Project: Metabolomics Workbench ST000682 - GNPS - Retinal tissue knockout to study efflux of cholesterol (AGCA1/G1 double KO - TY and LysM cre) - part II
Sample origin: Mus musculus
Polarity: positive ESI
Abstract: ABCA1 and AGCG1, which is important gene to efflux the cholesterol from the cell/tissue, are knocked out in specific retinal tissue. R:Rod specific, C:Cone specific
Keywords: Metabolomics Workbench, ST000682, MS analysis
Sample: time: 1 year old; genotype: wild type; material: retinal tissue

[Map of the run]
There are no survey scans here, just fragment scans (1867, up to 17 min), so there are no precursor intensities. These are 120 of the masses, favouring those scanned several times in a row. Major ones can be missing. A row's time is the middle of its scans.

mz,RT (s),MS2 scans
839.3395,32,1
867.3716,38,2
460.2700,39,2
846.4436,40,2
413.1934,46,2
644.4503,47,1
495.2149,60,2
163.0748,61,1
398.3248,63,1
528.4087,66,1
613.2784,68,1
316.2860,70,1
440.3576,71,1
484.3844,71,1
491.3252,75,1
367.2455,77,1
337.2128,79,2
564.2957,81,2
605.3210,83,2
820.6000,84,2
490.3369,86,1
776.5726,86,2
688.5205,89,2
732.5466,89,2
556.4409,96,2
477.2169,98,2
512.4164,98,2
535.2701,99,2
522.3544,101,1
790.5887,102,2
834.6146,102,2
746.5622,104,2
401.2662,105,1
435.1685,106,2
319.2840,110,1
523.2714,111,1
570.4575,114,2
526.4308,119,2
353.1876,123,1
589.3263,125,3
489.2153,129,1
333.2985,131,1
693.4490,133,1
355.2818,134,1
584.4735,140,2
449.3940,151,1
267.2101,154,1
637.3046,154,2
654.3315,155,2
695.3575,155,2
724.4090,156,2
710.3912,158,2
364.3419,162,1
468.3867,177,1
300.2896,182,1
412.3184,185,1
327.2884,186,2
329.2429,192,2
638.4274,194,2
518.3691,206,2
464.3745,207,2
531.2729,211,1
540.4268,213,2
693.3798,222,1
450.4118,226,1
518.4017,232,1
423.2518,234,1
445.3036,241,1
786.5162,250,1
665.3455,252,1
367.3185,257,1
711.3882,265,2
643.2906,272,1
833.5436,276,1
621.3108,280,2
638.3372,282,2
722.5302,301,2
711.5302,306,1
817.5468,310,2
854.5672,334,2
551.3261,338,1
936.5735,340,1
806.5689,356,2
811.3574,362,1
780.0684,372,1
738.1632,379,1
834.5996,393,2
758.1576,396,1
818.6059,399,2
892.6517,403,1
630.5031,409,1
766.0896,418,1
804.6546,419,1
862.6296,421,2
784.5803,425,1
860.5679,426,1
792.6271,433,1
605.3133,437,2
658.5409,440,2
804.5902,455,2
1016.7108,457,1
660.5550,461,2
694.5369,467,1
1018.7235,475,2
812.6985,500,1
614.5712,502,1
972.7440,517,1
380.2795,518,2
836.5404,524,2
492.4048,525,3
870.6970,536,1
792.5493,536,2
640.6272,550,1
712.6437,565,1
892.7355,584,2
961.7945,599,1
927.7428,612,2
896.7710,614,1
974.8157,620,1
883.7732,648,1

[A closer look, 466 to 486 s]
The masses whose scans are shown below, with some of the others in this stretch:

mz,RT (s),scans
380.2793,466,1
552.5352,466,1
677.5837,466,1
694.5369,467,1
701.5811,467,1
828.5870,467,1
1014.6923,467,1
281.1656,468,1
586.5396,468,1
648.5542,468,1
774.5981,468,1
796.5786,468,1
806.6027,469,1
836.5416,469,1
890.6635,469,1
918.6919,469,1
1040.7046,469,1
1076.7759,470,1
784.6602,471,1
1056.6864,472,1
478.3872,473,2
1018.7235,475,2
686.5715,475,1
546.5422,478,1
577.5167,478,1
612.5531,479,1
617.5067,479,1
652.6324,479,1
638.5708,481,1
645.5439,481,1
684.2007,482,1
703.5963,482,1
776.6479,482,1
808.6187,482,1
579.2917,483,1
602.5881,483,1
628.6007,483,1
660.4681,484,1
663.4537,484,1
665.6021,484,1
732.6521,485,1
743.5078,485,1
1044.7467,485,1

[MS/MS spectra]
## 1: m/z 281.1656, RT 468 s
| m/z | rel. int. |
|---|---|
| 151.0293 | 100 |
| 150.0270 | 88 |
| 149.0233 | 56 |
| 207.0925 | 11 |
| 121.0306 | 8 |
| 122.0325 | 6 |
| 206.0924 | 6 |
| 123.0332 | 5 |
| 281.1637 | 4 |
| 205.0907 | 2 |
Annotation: Ion formula probably C16H23O4+. What was isolated is the M+2 isotope of that ion.

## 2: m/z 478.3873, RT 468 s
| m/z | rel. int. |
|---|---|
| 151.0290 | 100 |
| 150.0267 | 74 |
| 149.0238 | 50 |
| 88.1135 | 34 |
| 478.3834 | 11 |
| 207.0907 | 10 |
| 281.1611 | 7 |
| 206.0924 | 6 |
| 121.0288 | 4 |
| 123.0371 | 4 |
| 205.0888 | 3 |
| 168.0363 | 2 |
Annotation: Ion formula probably C29H52NO4+. This scan alone may not settle the call. Much of the strong signal is not assigned to this ion.

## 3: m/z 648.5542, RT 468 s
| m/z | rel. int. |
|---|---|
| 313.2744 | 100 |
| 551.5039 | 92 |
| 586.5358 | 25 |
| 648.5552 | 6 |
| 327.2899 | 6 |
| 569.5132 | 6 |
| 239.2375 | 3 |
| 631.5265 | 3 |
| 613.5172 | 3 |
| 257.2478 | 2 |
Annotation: Ion formula probably C40H74NO5+.
Peak formulas, by exact mass: 648.5552 precursor; 586.5358 C39H70O3+•; 569.5132 C35H69O5+; 551.5039 C35H67O4+; 327.2899 C20H39O3+; 313.2744 C19H37O3+

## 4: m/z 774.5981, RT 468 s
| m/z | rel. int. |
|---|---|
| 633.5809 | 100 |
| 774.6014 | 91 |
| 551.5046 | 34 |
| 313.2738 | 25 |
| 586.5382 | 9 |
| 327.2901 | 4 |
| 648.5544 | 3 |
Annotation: Fragments are those of a phosphatidylethanolamine. Mass fits PE 38:1, C43H84NO8P, as [M+H]+.
Peak formulas, by exact mass: 774.6014 precursor; 633.5809 C41H77O4+; 586.5382 C35H72NO5+; 551.5046 C35H67O4+; 327.2901 C20H39O3+; 313.2738 C19H37O3+

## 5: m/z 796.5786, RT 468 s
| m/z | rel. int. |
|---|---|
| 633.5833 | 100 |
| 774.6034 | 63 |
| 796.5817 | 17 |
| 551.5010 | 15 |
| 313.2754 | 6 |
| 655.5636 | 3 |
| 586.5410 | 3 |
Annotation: Elutes with scan 4, and the two masses fit one molecule, C43H84NO8P, as [M+H]+ there and [M+Na]+ here. So this ion is probably C43H84NNaO8P+.
Peak formulas, by exact mass: 796.5817 precursor; 313.2754 C19H37O3+

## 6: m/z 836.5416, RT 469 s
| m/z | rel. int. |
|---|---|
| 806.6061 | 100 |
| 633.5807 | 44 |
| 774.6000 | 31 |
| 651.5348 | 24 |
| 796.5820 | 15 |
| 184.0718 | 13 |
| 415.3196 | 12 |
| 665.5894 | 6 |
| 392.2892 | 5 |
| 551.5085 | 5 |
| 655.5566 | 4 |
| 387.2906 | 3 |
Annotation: Ion formula probably C46H79NO10P+. Much of the strong signal is not assigned to this ion.

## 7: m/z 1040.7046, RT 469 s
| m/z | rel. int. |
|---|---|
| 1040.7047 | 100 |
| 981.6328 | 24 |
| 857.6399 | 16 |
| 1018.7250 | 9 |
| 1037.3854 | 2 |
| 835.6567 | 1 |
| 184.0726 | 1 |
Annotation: Likely formula C62H100NO8P ([M+Na]+, ion C62H100NNaO8P+).
Peak formulas, by exact mass: 1040.7047 precursor; 981.6328 C59H91NaO8P+

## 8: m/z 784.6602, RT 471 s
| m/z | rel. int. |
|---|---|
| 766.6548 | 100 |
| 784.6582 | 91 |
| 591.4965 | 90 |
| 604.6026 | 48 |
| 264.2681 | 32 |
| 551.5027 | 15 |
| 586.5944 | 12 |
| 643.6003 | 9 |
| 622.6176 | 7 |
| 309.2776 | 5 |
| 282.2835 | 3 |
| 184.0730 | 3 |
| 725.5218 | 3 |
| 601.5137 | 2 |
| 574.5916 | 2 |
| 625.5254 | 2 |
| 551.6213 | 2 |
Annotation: HexCer 18:1;O2/22:0, C46H89NO8, [M+H]+; hexosylceramide by its class-specific fragments.
Peak formulas, by exact mass: 784.6582 precursor; 766.6548 C46H88NO7+; 643.6003 C43H79O3+; 622.6176 C40H80NO3+; 604.6026 C40H78NO2+; 586.5944 C40H76NO+; 551.5027 C35H67O4+; 309.2776 C20H37O2+; 264.2681 C18H34N+

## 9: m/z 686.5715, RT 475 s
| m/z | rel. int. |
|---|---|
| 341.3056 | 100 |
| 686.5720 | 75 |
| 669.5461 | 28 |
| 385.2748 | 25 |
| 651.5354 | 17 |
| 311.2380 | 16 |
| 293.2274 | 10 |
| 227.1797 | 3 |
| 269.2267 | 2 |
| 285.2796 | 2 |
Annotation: DG 18:0_22:6, C43H72O5, [M+NH4]+; diacylglycerol by its class-specific fragments.
Peak formulas, by exact mass: 686.5720 precursor; 669.5461 C43H73O5+; 651.5354 C43H71O4+; 385.2748 C25H37O3+; 341.3056 C21H41O3+; 311.2380 C22H31O+; 293.2274 C22H29+

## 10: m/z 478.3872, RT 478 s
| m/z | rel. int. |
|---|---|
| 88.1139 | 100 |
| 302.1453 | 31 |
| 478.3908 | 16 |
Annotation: Ion formula probably C29H52NO4+. This scan alone may not settle the call. Much of the strong signal is not assigned to this ion.

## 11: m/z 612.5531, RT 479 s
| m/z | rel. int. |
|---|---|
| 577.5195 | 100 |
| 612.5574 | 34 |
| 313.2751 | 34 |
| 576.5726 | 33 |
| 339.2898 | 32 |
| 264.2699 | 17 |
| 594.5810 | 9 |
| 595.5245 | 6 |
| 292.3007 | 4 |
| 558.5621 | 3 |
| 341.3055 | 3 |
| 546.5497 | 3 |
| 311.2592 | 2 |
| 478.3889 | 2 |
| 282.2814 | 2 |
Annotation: Lipid: DG 16:0_18:1 (C37H70O5, [M+NH4]+).
Peak formulas, by exact mass: 612.5574 precursor; 577.5195 C37H69O4+; 339.2898 C21H39O3+; 313.2751 C19H37O3+; 264.2699 C18H34N+

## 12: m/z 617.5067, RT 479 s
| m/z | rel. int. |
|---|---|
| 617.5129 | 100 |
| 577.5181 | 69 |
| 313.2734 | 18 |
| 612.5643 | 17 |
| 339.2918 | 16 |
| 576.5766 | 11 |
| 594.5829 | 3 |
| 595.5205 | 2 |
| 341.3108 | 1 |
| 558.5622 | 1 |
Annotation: Comes out with scan 11, and the two masses fit one molecule, C37H70O5, as [M+NH4]+ there and [M+Na]+ here. That would make the ion C37H70NaO5+.
Peak formulas, by exact mass: 617.5129 precursor; 339.2918 C21H39O3+; 313.2734 C19H37O3+

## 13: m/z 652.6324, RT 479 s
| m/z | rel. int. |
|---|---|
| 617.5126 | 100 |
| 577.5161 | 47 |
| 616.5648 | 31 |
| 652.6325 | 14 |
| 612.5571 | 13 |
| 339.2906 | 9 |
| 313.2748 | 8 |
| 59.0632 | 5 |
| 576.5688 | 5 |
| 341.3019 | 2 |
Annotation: Likely inorganic or metal-containing ion.

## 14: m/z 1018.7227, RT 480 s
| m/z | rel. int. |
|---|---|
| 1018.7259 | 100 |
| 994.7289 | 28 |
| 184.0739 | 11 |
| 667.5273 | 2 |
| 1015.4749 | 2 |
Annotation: Ion formula probably C62H101NO8P+. This scan alone may not settle the call.

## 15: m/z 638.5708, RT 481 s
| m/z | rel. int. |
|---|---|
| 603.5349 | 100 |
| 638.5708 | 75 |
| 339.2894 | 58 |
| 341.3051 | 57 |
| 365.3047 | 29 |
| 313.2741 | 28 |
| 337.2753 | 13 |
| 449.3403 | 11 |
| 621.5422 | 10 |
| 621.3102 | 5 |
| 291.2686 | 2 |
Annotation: [M+NH4]+ of DG 36:2, C39H72O5 (rule-based lipid annotation).
Peak formulas, by exact mass: 638.5708 precursor; 621.5422 C39H73O5+; 603.5349 C39H71O4+; 365.3047 C23H41O3+; 341.3051 C21H41O3+; 339.2894 C21H39O3+; 337.2753 C21H37O3+; 313.2741 C19H37O3+

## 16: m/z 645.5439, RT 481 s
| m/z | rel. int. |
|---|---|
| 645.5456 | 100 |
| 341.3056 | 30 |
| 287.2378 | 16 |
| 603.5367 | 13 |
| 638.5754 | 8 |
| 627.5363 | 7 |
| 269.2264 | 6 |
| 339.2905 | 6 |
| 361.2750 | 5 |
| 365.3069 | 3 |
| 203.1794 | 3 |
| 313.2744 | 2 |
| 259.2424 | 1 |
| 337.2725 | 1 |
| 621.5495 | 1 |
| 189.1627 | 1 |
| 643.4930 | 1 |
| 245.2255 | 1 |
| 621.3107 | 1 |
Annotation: Ion formula C41H73O5+; adduct and structure open.
Peak formulas, by exact mass: 645.5456 precursor; 627.5363 C41H71O4+; 603.5367 C39H71O4+; 365.3069 C23H41O3+; 361.2750 C23H37O3+; 341.3056 C21H41O3+; 339.2905 C21H39O3+; 337.2725 C21H37O3+; 313.2744 C19H37O3+; 287.2378 C20H31O+; 269.2264 C20H29+; 259.2424 C19H31+; 203.1794 C15H23+

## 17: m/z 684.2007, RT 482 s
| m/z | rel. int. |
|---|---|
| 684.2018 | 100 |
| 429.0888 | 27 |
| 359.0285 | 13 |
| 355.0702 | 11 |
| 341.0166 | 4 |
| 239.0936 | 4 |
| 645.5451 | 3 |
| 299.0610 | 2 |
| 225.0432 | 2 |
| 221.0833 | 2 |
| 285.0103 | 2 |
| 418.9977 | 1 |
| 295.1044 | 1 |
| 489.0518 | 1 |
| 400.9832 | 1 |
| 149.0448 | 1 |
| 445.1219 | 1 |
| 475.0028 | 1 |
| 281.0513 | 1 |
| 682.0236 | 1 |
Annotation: Likely siloxane background ion.

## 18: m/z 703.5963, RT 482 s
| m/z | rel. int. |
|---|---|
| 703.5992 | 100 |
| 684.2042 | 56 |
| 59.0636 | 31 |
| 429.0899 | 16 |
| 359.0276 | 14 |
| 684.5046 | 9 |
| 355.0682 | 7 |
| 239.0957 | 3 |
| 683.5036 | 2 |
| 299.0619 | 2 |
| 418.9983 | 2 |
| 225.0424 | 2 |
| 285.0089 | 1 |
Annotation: Ion formula C43H79N2O5+; adduct and structure open. This ion alone may not settle the call. Much of the strong signal is not assigned to this ion.

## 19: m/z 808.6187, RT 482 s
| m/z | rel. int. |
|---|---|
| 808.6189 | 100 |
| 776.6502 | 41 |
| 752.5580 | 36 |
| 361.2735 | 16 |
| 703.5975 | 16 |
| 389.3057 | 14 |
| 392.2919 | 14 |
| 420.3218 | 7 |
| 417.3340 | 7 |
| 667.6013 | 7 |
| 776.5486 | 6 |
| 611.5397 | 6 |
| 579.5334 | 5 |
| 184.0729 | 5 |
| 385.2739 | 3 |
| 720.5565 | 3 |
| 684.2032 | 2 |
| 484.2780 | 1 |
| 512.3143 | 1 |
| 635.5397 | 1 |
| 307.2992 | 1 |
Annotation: Ion formula probably C47H87NO7P+.
Peak formulas, by exact mass: 808.6189 precursor; 752.5580 C43H79NO7P+; 703.5975 C41H84O6P+; 667.6013 C45H79O3+; 611.5397 C41H71O3+; 579.5334 C37H71O4+; 420.3218 C22H47NO4P+; 392.2919 C20H43NO4P+; 389.3057 C25H41O3+; 361.2735 C23H37O3+; 184.0729 C5H15NO4P+

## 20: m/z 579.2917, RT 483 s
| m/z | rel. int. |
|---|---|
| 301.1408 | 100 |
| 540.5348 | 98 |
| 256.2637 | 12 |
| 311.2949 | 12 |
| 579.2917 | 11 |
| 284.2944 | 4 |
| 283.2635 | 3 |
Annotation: Ion formula C32H44NaO8+; adduct and structure open. This scan alone may not settle the call.
Peak formulas, by exact mass: 579.2917 precursor; 311.2949 C20H39O2+; 301.1408 C16H22NaO4+

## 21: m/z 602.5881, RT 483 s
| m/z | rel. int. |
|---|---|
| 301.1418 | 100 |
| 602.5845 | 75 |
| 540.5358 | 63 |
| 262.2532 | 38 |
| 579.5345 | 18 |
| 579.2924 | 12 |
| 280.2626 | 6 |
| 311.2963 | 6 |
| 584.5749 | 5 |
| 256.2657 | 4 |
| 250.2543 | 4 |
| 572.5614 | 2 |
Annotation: Ion formula probably C40H76NO2+. This scan alone may not settle the call. Much of the strong signal is not assigned to this ion.

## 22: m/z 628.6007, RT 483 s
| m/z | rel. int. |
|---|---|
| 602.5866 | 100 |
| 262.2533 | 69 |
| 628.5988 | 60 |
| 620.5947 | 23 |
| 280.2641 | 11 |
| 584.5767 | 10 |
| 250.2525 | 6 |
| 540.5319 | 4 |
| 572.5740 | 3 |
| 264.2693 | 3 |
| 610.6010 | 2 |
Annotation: Tentative formulas, best first: C42H78NO2+, score 0.90. Assuming C42H78NO2+: peaks explained: 602.5866 C40H76NO2+, 584.5767 C40H74NO+, 280.2641 C18H34NO+, 262.2533 C18H32N+, 250.2525 C17H32N+. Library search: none.

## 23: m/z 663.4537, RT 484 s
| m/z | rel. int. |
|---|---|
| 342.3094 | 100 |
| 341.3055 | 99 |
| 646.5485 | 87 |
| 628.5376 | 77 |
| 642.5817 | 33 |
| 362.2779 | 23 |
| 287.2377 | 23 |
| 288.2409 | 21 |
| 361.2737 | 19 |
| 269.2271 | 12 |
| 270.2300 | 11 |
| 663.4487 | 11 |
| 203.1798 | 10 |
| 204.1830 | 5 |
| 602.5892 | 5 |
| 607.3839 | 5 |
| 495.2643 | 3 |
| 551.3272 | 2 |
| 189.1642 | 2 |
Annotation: Ion formula probably C42H64O4P+.

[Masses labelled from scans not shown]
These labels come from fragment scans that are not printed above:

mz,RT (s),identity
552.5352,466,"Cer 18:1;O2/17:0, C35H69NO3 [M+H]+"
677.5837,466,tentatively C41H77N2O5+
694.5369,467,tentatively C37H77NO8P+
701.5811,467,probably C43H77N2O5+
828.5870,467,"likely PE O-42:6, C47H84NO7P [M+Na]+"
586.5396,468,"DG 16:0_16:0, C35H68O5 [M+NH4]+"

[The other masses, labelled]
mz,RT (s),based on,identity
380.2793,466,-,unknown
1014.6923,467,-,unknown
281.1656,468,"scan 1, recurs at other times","perhaps an isotope peak of C16H23O4+ (perhaps background, or a peak's tail)"
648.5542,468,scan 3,tentatively C40H74NO5+
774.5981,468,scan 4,"PE 38:1, C43H84NO8P [M+H]+"
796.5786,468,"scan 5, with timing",probably [M+Na]+ of the molecule that gives 774.5981 (PE 38:1)
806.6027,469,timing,probably [M+H]+ of the molecule that gives 828.5870 (likely PE O-42:6)
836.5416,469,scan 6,tentatively C46H79NO10P+ (the spectrum may be mixed)
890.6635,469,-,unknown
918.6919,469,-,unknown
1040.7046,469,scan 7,probably C62H100NO8P [M+Na]+
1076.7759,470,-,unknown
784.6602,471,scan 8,"HexCer 18:1;O2/22:0, C46H89NO8 [M+H]+"
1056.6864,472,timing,probably [M+K]+ of the molecule that gives 1040.7046 (C62H100NO8P)
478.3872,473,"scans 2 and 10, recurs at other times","tentatively C29H52NO4+ (the spectrum may be mixed) (perhaps background, or a peak's tail)"
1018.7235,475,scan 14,tentatively C62H101NO8P+
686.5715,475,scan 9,"DG 18:0_22:6, C43H72O5 [M+NH4]+"
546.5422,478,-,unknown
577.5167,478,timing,probably [M+H-H2O]+ of the molecule that gives 612.5531 (DG 16:0_18:1)
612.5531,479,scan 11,"DG 16:0_18:1, C37H70O5 [M+NH4]+"
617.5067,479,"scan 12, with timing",probably [M+Na]+ of the molecule that gives 612.5531 (DG 16:0_18:1)
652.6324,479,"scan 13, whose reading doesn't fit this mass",unknown
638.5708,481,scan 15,"DG 36:2, C39H72O5 [M+NH4]+"
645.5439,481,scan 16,C41H73O5+
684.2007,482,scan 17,probably a siloxane background ion
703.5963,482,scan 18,probably C43H79N2O5+ (the spectrum may be mixed)
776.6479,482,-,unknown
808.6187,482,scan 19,tentatively C47H87NO7P+
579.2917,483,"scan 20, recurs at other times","probably C32H44NaO8+ (perhaps background, or a peak's tail)"
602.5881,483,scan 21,tentatively C40H76NO2+ (the spectrum may be mixed)
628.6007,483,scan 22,unknown
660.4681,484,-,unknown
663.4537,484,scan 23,tentatively C42H64O4P+
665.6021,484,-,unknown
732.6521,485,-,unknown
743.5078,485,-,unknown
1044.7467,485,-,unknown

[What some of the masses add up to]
- At 467 s, 2 masses probably come from one molecule, likely PE O-42:6 (C47H84NO7P): 828.5870 [M+Na]+ and 806.6027 [M+H]+.
- At 468 s, 2 masses probably come from one molecule, PE 38:1 (C43H84NO8P): 774.5981 [M+H]+ and 796.5786 [M+Na]+.
- At 469 s, 2 masses probably come from one molecule, C62H100NO8P: 1040.7046 [M+Na]+ and 1056.6864 [M+K]+.
- At 479 s, 3 masses probably come from one molecule, DG 16:0_18:1 (C37H70O5): 612.5531 [M+NH4]+, 617.5067 [M+Na]+ and 577.5167 [M+H-H2O]+.